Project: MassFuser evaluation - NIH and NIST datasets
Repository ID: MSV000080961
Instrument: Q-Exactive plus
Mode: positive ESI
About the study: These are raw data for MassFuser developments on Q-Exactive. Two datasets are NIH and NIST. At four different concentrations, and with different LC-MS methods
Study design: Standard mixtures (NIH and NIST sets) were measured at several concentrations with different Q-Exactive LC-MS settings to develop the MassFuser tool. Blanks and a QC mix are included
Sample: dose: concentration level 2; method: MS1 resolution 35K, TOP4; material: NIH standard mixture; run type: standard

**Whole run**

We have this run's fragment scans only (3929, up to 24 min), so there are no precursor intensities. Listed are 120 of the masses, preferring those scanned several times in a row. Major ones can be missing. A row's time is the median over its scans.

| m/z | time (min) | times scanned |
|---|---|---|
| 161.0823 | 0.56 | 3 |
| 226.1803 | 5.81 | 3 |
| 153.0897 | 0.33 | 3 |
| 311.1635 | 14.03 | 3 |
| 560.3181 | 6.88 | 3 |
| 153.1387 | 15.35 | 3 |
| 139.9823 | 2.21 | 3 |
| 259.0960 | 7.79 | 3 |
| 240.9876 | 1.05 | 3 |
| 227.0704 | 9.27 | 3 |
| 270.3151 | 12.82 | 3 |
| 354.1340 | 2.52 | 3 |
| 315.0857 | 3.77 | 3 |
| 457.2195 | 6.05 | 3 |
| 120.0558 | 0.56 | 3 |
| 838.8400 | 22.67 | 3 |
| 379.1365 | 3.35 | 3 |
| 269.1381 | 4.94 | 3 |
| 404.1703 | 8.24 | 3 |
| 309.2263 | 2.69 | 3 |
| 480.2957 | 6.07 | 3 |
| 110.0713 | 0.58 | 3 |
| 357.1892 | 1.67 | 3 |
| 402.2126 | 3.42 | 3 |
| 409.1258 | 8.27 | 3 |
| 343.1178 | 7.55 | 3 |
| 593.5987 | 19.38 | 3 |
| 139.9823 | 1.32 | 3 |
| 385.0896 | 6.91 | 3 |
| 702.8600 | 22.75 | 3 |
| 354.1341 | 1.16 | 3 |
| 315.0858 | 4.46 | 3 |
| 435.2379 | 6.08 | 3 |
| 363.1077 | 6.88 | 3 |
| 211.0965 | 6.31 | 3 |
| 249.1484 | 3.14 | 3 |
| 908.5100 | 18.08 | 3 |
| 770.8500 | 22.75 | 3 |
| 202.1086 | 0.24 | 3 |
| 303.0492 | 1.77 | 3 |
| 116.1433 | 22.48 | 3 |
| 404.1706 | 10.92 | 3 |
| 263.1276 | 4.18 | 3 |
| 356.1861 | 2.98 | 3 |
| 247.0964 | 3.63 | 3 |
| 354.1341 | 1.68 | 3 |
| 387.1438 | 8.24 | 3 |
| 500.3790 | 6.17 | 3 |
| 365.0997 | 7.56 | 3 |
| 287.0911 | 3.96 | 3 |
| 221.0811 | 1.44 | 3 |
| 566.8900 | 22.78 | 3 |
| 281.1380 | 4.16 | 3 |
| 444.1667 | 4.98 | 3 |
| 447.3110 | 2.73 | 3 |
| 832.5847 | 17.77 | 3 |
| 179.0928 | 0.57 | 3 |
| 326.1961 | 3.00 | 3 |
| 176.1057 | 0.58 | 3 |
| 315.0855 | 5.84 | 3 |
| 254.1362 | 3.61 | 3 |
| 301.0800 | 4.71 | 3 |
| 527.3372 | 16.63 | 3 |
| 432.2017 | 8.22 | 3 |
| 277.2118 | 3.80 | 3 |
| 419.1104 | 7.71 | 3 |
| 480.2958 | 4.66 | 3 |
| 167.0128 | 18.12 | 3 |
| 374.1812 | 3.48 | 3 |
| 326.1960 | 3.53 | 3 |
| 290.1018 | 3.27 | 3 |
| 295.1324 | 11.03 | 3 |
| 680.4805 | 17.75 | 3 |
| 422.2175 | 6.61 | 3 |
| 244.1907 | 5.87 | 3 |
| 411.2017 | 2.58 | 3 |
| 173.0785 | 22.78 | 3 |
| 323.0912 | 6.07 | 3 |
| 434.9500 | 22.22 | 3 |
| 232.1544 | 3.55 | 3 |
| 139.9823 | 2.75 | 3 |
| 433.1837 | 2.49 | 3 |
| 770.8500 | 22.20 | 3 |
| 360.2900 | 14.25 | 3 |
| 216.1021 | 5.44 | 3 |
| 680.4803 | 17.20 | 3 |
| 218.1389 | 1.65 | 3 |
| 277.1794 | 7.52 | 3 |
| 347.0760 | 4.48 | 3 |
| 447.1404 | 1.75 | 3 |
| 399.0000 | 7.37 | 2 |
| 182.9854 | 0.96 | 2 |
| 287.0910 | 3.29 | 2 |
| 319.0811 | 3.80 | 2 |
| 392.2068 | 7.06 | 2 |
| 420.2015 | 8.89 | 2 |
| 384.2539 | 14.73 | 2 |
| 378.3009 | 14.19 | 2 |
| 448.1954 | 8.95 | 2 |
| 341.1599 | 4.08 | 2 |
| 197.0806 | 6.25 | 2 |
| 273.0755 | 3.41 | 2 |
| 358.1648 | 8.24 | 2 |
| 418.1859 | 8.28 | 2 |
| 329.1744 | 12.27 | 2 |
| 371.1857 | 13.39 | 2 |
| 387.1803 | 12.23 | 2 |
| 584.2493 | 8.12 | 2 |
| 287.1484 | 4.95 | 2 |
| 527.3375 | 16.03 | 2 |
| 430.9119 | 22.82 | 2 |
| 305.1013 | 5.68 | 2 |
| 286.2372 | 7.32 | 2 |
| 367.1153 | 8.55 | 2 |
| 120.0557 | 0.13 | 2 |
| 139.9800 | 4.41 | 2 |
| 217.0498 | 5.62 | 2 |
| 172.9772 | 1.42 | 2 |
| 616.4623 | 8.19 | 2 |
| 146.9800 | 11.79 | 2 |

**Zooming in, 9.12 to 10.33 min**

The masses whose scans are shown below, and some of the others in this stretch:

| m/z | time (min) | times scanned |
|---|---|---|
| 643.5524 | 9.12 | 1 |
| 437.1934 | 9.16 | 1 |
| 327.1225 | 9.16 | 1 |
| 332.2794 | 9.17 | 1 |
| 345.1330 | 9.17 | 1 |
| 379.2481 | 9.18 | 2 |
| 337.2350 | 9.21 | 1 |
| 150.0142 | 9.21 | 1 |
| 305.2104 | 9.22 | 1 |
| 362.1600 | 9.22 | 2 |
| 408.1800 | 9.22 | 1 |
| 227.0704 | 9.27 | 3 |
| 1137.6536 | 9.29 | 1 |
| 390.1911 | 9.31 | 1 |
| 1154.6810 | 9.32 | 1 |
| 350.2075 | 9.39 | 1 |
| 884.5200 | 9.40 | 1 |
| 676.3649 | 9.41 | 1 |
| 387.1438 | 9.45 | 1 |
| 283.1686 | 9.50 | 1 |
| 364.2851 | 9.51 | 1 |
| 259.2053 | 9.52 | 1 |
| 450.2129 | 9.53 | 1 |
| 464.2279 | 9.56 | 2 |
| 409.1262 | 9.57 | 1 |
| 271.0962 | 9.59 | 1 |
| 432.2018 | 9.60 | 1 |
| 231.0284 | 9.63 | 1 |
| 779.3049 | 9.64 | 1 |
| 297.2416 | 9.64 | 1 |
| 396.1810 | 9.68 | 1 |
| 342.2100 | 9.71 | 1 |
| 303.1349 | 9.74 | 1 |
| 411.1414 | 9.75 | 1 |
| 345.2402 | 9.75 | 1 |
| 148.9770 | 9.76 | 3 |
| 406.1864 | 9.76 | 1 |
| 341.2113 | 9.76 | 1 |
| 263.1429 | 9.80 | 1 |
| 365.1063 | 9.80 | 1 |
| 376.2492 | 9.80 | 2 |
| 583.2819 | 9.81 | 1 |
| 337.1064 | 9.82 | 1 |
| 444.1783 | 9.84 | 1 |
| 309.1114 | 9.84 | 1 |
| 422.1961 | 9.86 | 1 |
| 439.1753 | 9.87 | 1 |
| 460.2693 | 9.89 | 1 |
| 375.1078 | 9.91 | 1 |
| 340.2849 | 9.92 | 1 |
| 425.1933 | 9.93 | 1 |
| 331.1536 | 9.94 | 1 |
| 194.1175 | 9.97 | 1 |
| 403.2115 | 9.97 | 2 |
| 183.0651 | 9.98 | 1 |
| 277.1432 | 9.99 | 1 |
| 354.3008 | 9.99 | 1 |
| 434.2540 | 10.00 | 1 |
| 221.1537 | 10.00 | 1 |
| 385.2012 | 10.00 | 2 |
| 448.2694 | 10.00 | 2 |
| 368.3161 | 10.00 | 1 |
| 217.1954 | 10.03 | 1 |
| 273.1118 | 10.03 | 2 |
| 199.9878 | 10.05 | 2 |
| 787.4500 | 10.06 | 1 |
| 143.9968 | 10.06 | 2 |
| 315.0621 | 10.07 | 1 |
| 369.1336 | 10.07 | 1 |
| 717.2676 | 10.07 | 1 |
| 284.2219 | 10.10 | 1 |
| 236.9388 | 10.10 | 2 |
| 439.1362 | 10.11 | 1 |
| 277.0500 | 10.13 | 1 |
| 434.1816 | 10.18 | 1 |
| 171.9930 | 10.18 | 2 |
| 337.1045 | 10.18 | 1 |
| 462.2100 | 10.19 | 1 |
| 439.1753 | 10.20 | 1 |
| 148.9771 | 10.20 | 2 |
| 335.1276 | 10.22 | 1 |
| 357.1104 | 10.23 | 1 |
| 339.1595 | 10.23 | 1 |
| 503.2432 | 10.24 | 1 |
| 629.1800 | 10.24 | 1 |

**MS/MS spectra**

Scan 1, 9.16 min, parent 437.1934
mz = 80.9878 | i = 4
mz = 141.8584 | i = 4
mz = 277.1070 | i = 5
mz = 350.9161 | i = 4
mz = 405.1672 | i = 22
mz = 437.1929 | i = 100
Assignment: The ion is C24H30NaO6+.
Chance of each structure for C24H30O6 [M+Na]+:
  COC12CC3(C)C(C4=CC(=O)OC4)CCC3(O)C3CCC4=CC(=O)CCC4(CO1)C32 0.12
  none of these 0.88
Fragment ions:
  437.1929 = C24H30NaO6+ precursor
  405.1672 = C23H26NaO5+ loss of CH4O
  277.1070 = C15H17O5+

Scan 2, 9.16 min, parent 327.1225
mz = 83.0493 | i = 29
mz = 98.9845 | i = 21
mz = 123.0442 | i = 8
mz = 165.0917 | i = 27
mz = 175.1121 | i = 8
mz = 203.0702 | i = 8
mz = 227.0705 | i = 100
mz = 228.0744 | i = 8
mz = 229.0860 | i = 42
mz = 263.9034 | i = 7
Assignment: The ion is C19H19O5+. Likely class: Coumarins and derivatives.
Fragment ions:
  229.0860 = C14H13O3+ loss of C5H6O2
  227.0705 = C14H11O3+
  203.0702 = C12H11O3+
  175.1121 = C12H15O+
  165.0917 = C10H13O2+
  123.0442 = C7H7O2+
  83.0493 = C5H7O+

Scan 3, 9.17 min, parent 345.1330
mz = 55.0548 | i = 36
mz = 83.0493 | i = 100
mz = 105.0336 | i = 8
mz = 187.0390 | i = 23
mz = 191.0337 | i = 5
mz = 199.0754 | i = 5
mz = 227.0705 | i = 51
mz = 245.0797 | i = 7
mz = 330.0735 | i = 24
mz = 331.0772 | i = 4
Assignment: Likely formula C19H20O6 ([M+H]+, ion C19H21O6+). Likely class: Coumarins and derivatives.
Chance of each structure for C19H20O6 [M+H]+:
  Isolaserpitin, CC=C(C)C(=O)OC1C(O)c2c(ccc3ccc(=O)oc23)OC1(C)C 0.24
  Lasepitin, CC=C(C)C(=O)OC1c2c(ccc3ccc(=O)oc23)OC(C)(C)C1O 0.06
  CC=C(C)C(=O)OC1c2c(ccc3ccc(=O)oc23)OC1C(C)(C)O 0.06
  CC(C)=CC(=O)OC1C(O)c2c(ccc3ccc(=O)oc23)OC1(C)C 0.04
  none of these 0.60
Fragment ions:
  227.0705 = C14H11O3+
  199.0754 = C13H11O2+
  191.0337 = C10H7O4+
  187.0390 = C11H7O3+
  105.0336 = C7H5O+
  83.0493 = C5H7O+
  55.0548 = C4H7+

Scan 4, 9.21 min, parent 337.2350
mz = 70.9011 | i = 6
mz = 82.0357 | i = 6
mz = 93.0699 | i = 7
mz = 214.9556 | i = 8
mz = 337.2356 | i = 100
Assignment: The ion is C18H34NaO4+. This ion alone may not settle the call.

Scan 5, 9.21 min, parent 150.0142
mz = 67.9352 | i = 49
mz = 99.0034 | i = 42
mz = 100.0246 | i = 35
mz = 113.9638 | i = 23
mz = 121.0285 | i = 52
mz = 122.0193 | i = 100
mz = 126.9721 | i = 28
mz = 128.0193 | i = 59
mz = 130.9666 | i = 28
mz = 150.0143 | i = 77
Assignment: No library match. Formula: undetermined. Mass differences fit CO to 122.0193.

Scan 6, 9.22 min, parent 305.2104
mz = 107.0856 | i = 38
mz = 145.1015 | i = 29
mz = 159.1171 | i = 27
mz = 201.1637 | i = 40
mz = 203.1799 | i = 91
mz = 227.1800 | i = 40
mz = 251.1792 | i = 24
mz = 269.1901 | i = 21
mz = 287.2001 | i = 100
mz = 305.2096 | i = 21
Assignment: Level 3: related to the [M+H]+ ion of 4-hydroxy-6-[2-(2-methyl-1,2,4a,5,6,7,8,8a-octahydronaphthalen-1-yl)ethyl]oxan-2-one, CC1C=CC2CCCCC2C1CCC1CC(O)CC(=O)O1, with +C (+12.0000 Da). Ion C19H29O3+, neutral C19H28O3. The scaffold is a hypothesis.
Fragment ions:
  305.2096 = C19H29O3+ precursor
  287.2001 = C19H27O2+ loss of H2O
  269.1901 = C19H25O+ loss of 2 H2O
  251.1792 = C19H23+ loss of 3 H2O
  227.1800 = C17H23+ loss of C2H6O3
  201.1637 = C15H21+
  159.1171 = C12H15+
  145.1015 = C11H13+
  107.0856 = C8H11+

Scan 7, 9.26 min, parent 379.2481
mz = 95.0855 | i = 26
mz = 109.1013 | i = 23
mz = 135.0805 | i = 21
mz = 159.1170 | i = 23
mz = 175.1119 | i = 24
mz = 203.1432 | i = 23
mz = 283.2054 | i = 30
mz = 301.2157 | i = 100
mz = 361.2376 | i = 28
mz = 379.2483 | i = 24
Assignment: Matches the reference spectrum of 5-[5-(acetyloxymethyl)-1,2,4a-trimethyl-7-oxo-3,4,8,8a-tetrahydro-2H-naphthalen-1-yl]-3-methylpentanoic acid. Formula C22H34O5, ion [M+H]+, structure CC(=O)OCC1=CC(=O)CC2C1(C)CCC(C)C2(C)CCC(C)CC(=O)O. Belongs to Lipids and lipid-like molecules > Prenol lipids.
Fragment ions:
  379.2483 = C22H35O5+ precursor
  361.2376 = C22H33O4+ loss of H2O
  301.2157 = C20H29O2+ loss of C2H6O3
  283.2054 = C20H27O+
  203.1432 = C14H19O+
  175.1119 = C12H15O+
  159.1170 = C12H15+
  135.0805 = C9H11O+
  109.1013 = C8H13+
  95.0855 = C7H11+

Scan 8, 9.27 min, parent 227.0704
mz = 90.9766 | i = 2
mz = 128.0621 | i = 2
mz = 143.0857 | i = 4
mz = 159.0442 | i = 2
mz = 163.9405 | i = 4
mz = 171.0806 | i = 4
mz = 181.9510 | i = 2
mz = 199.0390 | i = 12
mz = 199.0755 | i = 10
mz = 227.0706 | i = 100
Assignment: Tentative composition C14H11O3+.
Fragment ions:
  227.0706 = C14H11O3+ precursor
  199.0755 = C13H11O2+ loss of CO
  199.0390 = C12H7O3+ loss of C2H4
  171.0806 = C12H11O+ loss of C2O2
  159.0442 = C10H7O2+ loss of C4H4O
  143.0857 = C11H11+ loss of C3O3
  128.0621 = C10H8+•

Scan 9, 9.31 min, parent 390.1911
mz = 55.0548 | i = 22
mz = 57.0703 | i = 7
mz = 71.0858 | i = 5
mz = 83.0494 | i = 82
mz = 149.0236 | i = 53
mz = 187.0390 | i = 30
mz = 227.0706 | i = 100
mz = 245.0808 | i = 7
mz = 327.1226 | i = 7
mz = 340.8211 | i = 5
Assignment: The ion is C21H28NO6+. Likely class: Coumarins and derivatives.
Fragment ions:
  327.1226 = C19H19O5+
  245.0808 = C14H13O4+
  227.0706 = C14H11O3+
  187.0390 = C11H7O3+
  149.0236 = C8H5O3+
  83.0494 = C5H7O+
  71.0858 = C5H11+
  57.0703 = C4H9+
  55.0548 = C4H7+

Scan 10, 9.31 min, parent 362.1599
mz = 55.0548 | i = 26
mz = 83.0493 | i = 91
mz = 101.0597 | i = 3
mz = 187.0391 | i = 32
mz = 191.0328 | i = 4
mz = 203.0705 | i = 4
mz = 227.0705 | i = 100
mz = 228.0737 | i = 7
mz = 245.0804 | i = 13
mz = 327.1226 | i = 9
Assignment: The ion is C19H24NO6+. Likely class: Coumarins and derivatives.
Fragment ions:
  327.1226 = C19H19O5+ loss of H2O + NH3
  245.0804 = C14H13O4+
  227.0705 = C14H11O3+
  187.0391 = C11H7O3+
  83.0493 = C5H7O+
  55.0548 = C4H7+

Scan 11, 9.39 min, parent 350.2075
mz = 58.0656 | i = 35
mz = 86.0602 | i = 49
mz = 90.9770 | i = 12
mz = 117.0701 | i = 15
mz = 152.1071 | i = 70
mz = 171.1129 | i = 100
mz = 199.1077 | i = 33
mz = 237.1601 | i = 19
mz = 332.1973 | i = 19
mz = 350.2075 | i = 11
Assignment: The ion is C18H28N3O4+. Likely class: Carboxylic acids and derivatives.
Fragment ions:
  350.2075 = C18H28N3O4+ precursor
  332.1973 = C18H26N3O3+ loss of H2O
  237.1601 = C13H21N2O2+
  199.1077 = C9H15N2O3+
  171.1129 = C8H15N2O2+
  152.1071 = C9H14NO+
  117.0701 = C9H9+
  86.0602 = C4H8NO+
  58.0656 = C3H8N+

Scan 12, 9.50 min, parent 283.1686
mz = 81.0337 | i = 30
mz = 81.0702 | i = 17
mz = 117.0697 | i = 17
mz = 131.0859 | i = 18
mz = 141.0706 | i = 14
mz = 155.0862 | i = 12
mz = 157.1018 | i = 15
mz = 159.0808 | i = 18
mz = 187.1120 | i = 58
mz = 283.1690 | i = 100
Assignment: The ion is C19H23O2+.
Fragment ions:
  283.1690 = C19H23O2+ precursor
  187.1120 = C13H15O+ loss of C6H8O
  159.0808 = C11H11O+
  157.1018 = C12H13+
  155.0862 = C12H11+
  141.0706 = C11H9+
  131.0859 = C10H11+
  117.0697 = C9H9+
  81.0702 = C6H9+
  81.0337 = C5H5O+

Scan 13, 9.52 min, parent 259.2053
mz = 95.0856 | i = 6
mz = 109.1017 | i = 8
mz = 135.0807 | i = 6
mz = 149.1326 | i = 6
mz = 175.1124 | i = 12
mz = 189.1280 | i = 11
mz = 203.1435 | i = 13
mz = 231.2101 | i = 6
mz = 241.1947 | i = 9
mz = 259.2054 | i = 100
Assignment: The ion is C18H27O+.
Fragment ions:
  259.2054 = C18H27O+ precursor
  241.1947 = C18H25+ loss of H2O
  231.2101 = C17H27+ loss of CO
  203.1435 = C14H19O+ loss of C4H8
  189.1280 = C13H17O+ loss of C5H10
  175.1124 = C12H15O+ loss of C6H12
  149.1326 = C11H17+
  135.0807 = C9H11O+
  109.1017 = C8H13+
  95.0856 = C7H11+

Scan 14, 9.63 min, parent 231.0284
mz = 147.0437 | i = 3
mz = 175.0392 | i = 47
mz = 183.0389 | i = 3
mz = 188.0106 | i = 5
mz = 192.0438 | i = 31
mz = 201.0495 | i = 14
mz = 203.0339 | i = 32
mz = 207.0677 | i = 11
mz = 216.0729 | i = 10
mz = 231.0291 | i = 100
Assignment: Tentative composition C12H7O5+. This spectrum alone may not be enough to confirm it.
Fragment ions:
  231.0291 = C12H7O5+ precursor
  203.0339 = C11H7O4+ loss of CO
  175.0392 = C10H7O3+ loss of C2O2
  147.0437 = C9H7O2+ loss of C3O3

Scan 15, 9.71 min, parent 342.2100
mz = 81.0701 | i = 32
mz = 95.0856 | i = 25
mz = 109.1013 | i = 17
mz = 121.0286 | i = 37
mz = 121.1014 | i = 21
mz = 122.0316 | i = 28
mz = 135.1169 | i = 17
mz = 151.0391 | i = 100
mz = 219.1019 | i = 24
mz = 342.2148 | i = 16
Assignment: Tentative composition C18H32NO3S+.
Fragment ions:
  151.0391 = C8H7O3+
  135.1169 = C10H15+
  121.1014 = C9H13+
  121.0286 = C7H5O2+
  109.1013 = C8H13+
  95.0856 = C7H11+
  81.0701 = C6H9+

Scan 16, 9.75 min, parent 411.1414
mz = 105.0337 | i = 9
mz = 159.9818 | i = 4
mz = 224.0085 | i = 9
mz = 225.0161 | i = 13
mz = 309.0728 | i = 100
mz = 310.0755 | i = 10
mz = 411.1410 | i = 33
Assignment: [M+Na]+ of C21H24O7; a weak lead is Heraclenol 2'-(3-methylbutanoate), CC(C)CC(=O)OC(COc1c2occc2cc2ccc(=O)oc12)C(C)(C)O or something close to it. Likely class: Coumarins and derivatives.
Chance of each structure for C21H24O7 [M+Na]+:
  Heraclenol 2'-(3-methylbutanoate), CC(C)CC(=O)OC(COc1c2occc2cc2ccc(=O)oc12)C(C)(C)O 0.10
  none of these 0.90
Fragment ions:
  411.1410 = C21H24NaO7+ precursor
  309.0728 = C16H14NaO5+
  225.0161 = C11H6NaO4+
  105.0337 = C7H5O+

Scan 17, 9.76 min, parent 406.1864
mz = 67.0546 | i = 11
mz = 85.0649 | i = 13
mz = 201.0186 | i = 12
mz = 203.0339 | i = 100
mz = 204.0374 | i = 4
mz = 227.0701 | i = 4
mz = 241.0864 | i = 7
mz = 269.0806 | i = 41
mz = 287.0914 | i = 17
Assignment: Elutes with scan 16, and the two masses fit one molecule, C21H24O7, as [M+Na]+ there and [M+NH4]+ here. C21H24O7, [M+NH4]+: Heraclenol 2'-(3-methylbutanoate) or an isomer (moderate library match). CC(C)CC(=O)OC(COc1c2occc2cc2ccc(=O)oc12)C(C)(C)O. Compound class: Phenylpropanoids and polyketides > Coumarins and derivatives.
Fragment ions:
  287.0914 = C16H15O5+
  241.0864 = C15H13O3+
  227.0701 = C14H11O3+
  203.0339 = C11H7O4+
  85.0649 = C5H9O+

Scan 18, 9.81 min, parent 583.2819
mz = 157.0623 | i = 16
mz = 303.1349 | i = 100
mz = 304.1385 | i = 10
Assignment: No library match. Candidate ion formulas, none certain: C33H44O7P+ 0.20.

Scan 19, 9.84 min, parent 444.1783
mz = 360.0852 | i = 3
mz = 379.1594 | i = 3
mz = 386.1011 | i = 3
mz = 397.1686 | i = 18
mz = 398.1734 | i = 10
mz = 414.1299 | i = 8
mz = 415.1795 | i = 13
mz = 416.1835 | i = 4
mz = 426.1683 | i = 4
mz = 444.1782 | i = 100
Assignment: The ion is C25H27NNaO5+. This ion alone may not settle the call.

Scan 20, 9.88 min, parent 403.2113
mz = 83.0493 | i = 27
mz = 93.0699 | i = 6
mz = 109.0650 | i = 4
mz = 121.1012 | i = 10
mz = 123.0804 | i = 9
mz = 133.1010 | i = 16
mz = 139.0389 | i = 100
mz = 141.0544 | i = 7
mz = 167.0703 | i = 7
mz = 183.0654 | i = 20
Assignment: Likely formula C23H30O6 ([M+H]+, ion C23H31O6+). Likely class: Pyrans.
Chance of each structure:
  COc1cc(=O)oc(C2(C)OC2C(C)=CC(C)=CC2(C)OC(C)C3(C)OC23)c1C as [M+H]+ 0.18
  COc1cc(=O)oc(C(C)=CC(C)(O)C(O)C(C)=CC2(C)OC(C)C3(C)OC23)c1C as [M+H-H2O]+ 0.05
  COc1cc(=O)oc(C(C)(O)C(O)C(C)=CC(C)=CC2(C)OC(C)C3(C)OC23)c1C as [M+H-H2O]+ 0.05
  none of these 0.72
Fragment ions:
  183.0654 = C9H11O4+
  167.0703 = C9H11O3+
  141.0544 = C7H9O3+
  139.0389 = C7H7O3+
  133.1010 = C10H13+
  123.0804 = C8H11O+
  121.1012 = C9H13+
  93.0699 = C7H9+
  83.0493 = C5H7O+

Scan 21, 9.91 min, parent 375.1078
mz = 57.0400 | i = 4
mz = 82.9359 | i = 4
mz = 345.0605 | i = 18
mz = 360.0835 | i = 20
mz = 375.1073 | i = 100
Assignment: Likely formula C19H18O8 ([M+H]+, ion C19H19O8+). Likely class: Flavonoids.
Fragment ions:
  375.1073 = C19H19O8+ precursor
  360.0835 = C18H16O8+•
  345.0605 = C17H13O8+ loss of C2H6

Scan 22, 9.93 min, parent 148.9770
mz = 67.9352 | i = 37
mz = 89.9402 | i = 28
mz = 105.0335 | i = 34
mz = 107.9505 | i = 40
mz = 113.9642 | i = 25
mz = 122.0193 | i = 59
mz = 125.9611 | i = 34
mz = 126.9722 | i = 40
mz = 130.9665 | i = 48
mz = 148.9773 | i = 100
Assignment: Likely inorganic or metal-containing ion.

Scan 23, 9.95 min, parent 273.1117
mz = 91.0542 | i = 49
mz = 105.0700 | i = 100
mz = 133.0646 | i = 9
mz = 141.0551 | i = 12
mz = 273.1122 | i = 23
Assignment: Likely formula C16H16O4 ([M+H]+, ion C16H17O4+). Likely class: Linear 1,3-diarylpropanoids.
Fragment ions:
  273.1122 = C16H17O4+ precursor
  141.0551 = C7H9O3+
  133.0646 = C9H9O+
  105.0700 = C8H9+
  91.0542 = C7H7+

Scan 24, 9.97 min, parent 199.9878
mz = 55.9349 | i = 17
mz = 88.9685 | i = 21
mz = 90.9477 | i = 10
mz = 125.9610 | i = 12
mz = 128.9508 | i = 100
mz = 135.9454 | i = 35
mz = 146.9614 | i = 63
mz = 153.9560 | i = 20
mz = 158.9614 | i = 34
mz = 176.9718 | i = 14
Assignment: Likely inorganic or metal-containing ion.

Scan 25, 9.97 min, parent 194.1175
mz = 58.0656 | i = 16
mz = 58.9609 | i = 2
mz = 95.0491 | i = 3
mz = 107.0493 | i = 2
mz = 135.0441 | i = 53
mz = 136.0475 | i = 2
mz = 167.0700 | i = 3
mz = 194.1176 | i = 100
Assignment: [M]+ of C11H16NO2; best candidate, uncertain: (4-carboxyphenyl)methyl-trimethylazanium, C[N+](C)(C)Cc1ccc(C(=O)O)cc1.
Chance of each structure for C11H16NO2 [M]+:
  (4-carboxyphenyl)methyl-trimethylazanium, C[N+](C)(C)Cc1ccc(C(=O)O)cc1 0.57
  (3-carboxyphenyl)methyl-trimethylazanium, C[N+](C)(C)Cc1cccc(C(=O)O)c1 0.06
  none of these 0.37
Fragment ions:
  194.1176 = C11H16NO2+ precursor
  135.0441 = C8H7O2+ loss of C3H9N
  107.0493 = C7H7O+ loss of C4H9NO
  95.0491 = C6H7O+ loss of C5H9NO
  58.0656 = C3H8N+

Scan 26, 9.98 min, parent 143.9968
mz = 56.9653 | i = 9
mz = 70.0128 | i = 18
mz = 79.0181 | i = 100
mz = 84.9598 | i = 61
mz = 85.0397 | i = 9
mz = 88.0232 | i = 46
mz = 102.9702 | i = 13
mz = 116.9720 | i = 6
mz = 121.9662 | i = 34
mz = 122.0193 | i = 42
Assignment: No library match. Formula: undetermined. By mass alone: 79.0181 C5H3O+.

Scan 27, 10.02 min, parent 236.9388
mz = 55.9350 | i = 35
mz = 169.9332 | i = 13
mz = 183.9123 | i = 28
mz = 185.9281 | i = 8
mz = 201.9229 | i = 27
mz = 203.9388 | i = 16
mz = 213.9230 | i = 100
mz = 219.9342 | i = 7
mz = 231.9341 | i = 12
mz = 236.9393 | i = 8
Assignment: Likely inorganic or metal-containing ion.

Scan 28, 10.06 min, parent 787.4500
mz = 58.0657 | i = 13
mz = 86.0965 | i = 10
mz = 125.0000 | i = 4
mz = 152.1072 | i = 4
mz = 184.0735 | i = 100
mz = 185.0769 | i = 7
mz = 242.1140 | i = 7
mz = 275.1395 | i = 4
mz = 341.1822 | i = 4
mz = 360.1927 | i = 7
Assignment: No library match. Formula: undetermined. By mass alone: 86.0965 C5H12N+, 58.0657 C3H8N+.

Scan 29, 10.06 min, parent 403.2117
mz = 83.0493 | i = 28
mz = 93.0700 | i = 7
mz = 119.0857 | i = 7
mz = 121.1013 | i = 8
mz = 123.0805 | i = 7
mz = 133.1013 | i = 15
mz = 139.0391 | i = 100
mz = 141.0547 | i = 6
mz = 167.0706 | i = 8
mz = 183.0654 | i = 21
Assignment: Likely formula C23H30O6 ([M+H]+, ion C23H31O6+). Likely class: Pyrans.
Chance of each structure:
  COc1cc(=O)oc(C2(C)OC2C(C)=CC(C)=CC2(C)OC(C)C3(C)OC23)c1C as [M+H]+ 0.18
  COc1cc(=O)oc(C(C)=CC(C)(O)C(O)C(C)=CC2(C)OC(C)C3(C)OC23)c1C as [M+H-H2O]+ 0.05
  COc1cc(=O)oc(C(C)(O)C(O)C(C)=CC(C)=CC2(C)OC(C)C3(C)OC23)c1C as [M+H-H2O]+ 0.05
  none of these 0.72
Fragment ions:
  183.0654 = C9H11O4+
  167.0706 = C9H11O3+
  141.0547 = C7H9O3+
  139.0391 = C7H7O3+
  133.1013 = C10H13+
  123.0805 = C8H11O+
  121.1013 = C9H13+
  119.0857 = C9H11+
  93.0700 = C7H9+
  83.0493 = C5H7O+

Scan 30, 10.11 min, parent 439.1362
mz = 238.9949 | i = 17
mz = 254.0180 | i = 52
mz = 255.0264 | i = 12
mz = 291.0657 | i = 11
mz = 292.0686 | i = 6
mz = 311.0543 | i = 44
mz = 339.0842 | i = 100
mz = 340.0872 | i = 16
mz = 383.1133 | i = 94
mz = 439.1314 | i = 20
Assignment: Likely formula C22H24O8 ([M+Na]+, ion C22H24NaO8+). This ion alone may not settle the call.
Fragment ions:
  439.1314 = C22H24NaO8+ precursor
  383.1133 = C21H19O7+
  339.0842 = C17H16NaO6+
  311.0543 = C17H11O6+
  255.0264 = C12H8NaO5+
  254.0180 = C12H7NaO5+•

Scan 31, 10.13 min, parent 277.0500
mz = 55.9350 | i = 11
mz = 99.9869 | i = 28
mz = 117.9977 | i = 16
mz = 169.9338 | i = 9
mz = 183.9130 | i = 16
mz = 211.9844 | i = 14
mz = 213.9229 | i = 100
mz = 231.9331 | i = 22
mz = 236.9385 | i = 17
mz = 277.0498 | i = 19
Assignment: Likely inorganic or metal-containing ion.

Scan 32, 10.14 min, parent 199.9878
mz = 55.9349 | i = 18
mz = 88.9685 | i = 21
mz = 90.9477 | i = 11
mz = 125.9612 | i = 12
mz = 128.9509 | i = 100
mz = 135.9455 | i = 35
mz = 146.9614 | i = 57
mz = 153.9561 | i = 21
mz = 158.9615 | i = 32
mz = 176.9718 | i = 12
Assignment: Likely inorganic or metal-containing ion.

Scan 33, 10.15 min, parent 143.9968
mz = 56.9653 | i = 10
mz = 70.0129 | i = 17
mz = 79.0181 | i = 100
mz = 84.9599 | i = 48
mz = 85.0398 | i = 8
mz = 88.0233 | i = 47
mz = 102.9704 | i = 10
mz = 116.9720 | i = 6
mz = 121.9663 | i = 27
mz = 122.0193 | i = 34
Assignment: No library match. Formula: undetermined. By mass alone: 79.0181 C5H3O+.

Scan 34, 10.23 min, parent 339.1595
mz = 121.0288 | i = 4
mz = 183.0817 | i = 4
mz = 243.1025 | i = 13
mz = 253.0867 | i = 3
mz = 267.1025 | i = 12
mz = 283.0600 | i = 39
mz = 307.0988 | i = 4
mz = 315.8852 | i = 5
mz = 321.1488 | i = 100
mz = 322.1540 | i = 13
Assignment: Likely formula C21H22O4 ([M+H]+, ion C21H23O4+).
Chance of each structure for C21H22O4 [M+H]+:
  3-hydroxy-5-methoxy-6-prenylstilbene-2-carboxylic acid, COc1cc(O)c(C(=O)O)c(C=Cc2ccccc2)c1CC=C(C)C 0.07
  C=C(C)C1Cc2c(OC)cc(CCc3ccccc3)c(C(=O)O)c2O1 (in silico) 0.07
  COc1cc(CCc2ccccc2)c(C(=O)O)c2c1CC=C(C)CO2 (in silico) 0.03
  none of these 0.83
Fragment ions:
  321.1488 = C21H21O3+ loss of H2O
  267.1025 = C17H15O3+ loss of C4H8O
  243.1025 = C15H15O3+ loss of C6H8O

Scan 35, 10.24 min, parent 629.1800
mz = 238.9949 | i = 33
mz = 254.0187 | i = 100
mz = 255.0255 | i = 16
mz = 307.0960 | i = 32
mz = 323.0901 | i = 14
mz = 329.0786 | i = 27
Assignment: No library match. Candidate ion formulas, none certain: C36H30NaO9+ 0.14.

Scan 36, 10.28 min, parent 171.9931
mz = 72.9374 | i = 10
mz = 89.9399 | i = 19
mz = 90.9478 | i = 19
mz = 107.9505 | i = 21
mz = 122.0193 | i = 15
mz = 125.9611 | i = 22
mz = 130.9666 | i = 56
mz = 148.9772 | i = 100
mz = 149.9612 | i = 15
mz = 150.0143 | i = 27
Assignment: Likely inorganic or metal-containing ion.

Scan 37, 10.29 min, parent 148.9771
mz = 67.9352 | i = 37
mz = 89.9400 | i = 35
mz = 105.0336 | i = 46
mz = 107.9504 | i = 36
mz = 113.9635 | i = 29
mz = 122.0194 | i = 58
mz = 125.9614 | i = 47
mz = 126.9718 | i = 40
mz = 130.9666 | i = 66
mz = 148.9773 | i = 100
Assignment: Likely inorganic or metal-containing ion.

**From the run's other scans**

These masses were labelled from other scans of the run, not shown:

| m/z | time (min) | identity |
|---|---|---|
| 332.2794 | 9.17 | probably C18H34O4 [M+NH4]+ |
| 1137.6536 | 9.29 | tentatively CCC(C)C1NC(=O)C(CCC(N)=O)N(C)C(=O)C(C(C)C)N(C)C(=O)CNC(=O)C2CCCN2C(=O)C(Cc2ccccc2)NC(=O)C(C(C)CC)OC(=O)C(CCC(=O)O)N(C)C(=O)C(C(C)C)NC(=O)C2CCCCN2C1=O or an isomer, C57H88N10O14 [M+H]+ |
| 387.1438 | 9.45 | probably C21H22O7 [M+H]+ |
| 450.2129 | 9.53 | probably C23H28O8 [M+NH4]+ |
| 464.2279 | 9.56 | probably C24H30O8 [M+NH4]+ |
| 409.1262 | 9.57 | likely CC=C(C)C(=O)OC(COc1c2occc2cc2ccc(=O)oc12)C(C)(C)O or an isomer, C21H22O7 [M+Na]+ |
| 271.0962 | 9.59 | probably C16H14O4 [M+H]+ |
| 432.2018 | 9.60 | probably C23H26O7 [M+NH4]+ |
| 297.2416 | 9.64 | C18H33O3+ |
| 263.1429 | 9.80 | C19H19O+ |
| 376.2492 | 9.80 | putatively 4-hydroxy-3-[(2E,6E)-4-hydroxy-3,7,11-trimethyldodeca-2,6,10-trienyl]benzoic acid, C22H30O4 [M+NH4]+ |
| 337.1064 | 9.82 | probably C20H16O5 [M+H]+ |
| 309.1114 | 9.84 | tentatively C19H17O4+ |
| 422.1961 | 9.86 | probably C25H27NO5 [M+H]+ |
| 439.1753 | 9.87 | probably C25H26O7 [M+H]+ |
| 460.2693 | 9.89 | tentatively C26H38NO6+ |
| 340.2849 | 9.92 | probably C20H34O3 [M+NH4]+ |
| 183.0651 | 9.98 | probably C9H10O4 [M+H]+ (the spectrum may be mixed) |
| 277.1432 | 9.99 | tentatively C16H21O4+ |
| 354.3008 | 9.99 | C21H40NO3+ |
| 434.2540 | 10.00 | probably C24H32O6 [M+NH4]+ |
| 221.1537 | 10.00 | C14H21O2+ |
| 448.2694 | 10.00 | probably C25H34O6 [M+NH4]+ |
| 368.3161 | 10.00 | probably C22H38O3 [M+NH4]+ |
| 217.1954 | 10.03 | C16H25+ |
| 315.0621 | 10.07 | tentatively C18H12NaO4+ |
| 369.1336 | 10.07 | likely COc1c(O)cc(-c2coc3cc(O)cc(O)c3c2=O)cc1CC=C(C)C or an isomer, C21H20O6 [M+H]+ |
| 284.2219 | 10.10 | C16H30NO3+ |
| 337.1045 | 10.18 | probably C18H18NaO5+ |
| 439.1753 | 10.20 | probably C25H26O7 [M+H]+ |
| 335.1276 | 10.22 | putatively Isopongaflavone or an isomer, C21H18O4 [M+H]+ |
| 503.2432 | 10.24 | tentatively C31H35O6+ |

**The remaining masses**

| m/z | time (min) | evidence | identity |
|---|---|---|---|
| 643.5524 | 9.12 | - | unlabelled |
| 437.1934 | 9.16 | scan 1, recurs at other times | C24H30NaO6+ (perhaps background, or a peak's tail) |
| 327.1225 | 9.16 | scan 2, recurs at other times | C19H19O5+ (perhaps background, or a peak's tail) |
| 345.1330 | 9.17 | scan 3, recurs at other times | probably C19H20O6 [M+H]+ (perhaps background, or a peak's tail) |
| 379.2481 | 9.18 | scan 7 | putatively 5-[5-(acetyloxymethyl)-1,2,4a-trimethyl-7-oxo-3,4,8,8a-tetrahydro-2H-naphthalen-1-yl]-3-methylpentanoic acid, C22H34O5 [M+H]+ |
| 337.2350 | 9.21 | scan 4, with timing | probably [M+Na]+ of the molecule that gives 332.2794 (C18H34O4) |
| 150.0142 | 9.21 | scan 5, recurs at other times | unlabelled (perhaps background, or a peak's tail) |
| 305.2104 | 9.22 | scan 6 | probably C19H28O3 [M+H]+ |
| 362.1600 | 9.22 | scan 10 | C19H24NO6+ |
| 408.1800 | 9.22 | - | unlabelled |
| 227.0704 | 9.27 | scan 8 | tentatively C14H11O3+ |
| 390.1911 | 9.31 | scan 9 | C21H28NO6+ |
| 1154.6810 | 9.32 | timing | probably [M+NH4]+ of the molecule that gives 1137.6536 (C57H88N10O14) |
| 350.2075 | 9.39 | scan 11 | C18H28N3O4+ |
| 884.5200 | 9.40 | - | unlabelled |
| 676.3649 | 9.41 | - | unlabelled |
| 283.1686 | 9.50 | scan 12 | C19H23O2+ |
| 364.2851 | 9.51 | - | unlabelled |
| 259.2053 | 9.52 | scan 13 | C18H27O+ |
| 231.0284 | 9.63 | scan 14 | tentatively C12H7O5+ |
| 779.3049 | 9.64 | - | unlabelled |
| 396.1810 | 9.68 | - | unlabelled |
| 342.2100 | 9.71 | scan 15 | tentatively C18H32NO3S+ |
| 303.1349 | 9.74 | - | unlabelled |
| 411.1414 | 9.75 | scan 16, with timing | probably [M+Na]+ of the molecule that gives 406.1864 (tentatively Heraclenol 2'-(3-methylbutanoate) or an isomer) |
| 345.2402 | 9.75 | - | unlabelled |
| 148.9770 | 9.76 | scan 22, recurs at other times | probably an inorganic or metal-containing ion (perhaps background, or a peak's tail) |
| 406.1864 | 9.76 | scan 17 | tentatively Heraclenol 2'-(3-methylbutanoate) or an isomer, C21H24O7 [M+NH4]+ |
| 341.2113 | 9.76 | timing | probably [M+H-H2O]+ of the molecule that gives 376.2492 (C22H30O4) |
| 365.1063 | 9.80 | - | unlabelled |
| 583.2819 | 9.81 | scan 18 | unlabelled |
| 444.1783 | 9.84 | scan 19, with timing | probably [M+Na]+ of the molecule that gives 422.1961 (C25H27NO5) |
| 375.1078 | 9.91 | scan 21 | probably C19H18O8 [M+H]+ |
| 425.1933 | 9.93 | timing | probably [M+Na]+ of the molecule that gives 403.2115 (C23H30O6) |
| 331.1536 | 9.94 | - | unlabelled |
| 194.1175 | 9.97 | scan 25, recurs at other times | tentatively (4-carboxyphenyl)methyl-trimethylazanium, C11H16NO2 [M]+, usually a lab contaminant (perhaps background, or a peak's tail) |
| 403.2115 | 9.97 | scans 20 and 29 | probably C23H30O6 [M+H]+ |
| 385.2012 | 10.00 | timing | probably [M+H-H2O]+ of the molecule that gives 403.2115 (C23H30O6) |
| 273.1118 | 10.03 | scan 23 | probably C16H16O4 [M+H]+ |
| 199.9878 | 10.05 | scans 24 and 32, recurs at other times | probably an inorganic or metal-containing ion (perhaps background, or a peak's tail) |
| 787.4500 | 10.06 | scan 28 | unlabelled |
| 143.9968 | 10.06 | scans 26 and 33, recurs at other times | unlabelled (perhaps background, or a peak's tail) |
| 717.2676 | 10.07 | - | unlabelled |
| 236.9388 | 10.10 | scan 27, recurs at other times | probably an inorganic or metal-containing ion (perhaps background, or a peak's tail) |
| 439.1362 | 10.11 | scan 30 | probably C22H24O8 [M+Na]+ |
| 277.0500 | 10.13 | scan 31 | probably an inorganic or metal-containing ion |
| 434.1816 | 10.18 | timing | probably [M+NH4]+ of the molecule that gives 439.1362 (C22H24O8) |
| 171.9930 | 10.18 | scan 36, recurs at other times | probably an inorganic or metal-containing ion (perhaps background, or a peak's tail) |
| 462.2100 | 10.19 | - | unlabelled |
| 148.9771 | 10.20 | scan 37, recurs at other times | probably an inorganic or metal-containing ion (perhaps background, or a peak's tail) |
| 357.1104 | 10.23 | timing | probably [M+Na]+ of the molecule that gives 335.1276 (putatively Isopongaflavone or an isomer) |
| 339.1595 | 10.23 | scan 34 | probably C21H22O4 [M+H]+ |
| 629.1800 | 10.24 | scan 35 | unlabelled |

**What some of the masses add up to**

- At 9.17 min, 2 masses probably come from one molecule, C18H34O4: 332.2794 [M+NH4]+ and 337.2350 [M+Na]+.
- At 9.29 min, 2 masses probably come from one molecule, tentatively CCC(C)C1NC(=O)C(CCC(N)=O)N(C)C(=O)C(C(C)C)N(C)C(=O)CNC(=O)C2CCCN2C(=O)C(Cc2ccccc2)NC(=O)C(C(C)CC)OC(=O)C(CCC(=O)O)N(C)C(=O)C(C(C)C)NC(=O)C2CCCCN2C1=O or an isomer (C57H88N10O14): 1137.6536 [M+H]+ and 1154.6810 [M+NH4]+.
- At 9.76 min, 2 masses probably come from one molecule, tentatively Heraclenol 2'-(3-methylbutanoate) or an isomer (C21H24O7): 406.1864 [M+NH4]+ and 411.1414 [M+Na]+.
- At 9.80 min, 2 masses probably come from one molecule, putatively 4-hydroxy-3-[(2E,6E)-4-hydroxy-3,7,11-trimethyldodeca-2,6,10-trienyl]benzoic acid (C22H30O4): 376.2492 [M+NH4]+ and 341.2113 [M+H-H2O]+.
- At 9.86 min, 2 masses probably come from one molecule, C25H27NO5: 422.1961 [M+H]+ and 444.1783 [M+Na]+.
- At 9.97 min, 3 masses probably come from one molecule, C23H30O6: 403.2115 [M+H]+, 425.1933 [M+Na]+ and 385.2012 [M+H-H2O]+.
- At 10.11 min, 2 masses probably come from one molecule, C22H24O8: 439.1362 [M+Na]+ and 434.1816 [M+NH4]+.
- At 10.22 min, 2 masses probably come from one molecule, putatively Isopongaflavone or an isomer (C21H18O4): 335.1276 [M+H]+ and 357.1104 [M+Na]+.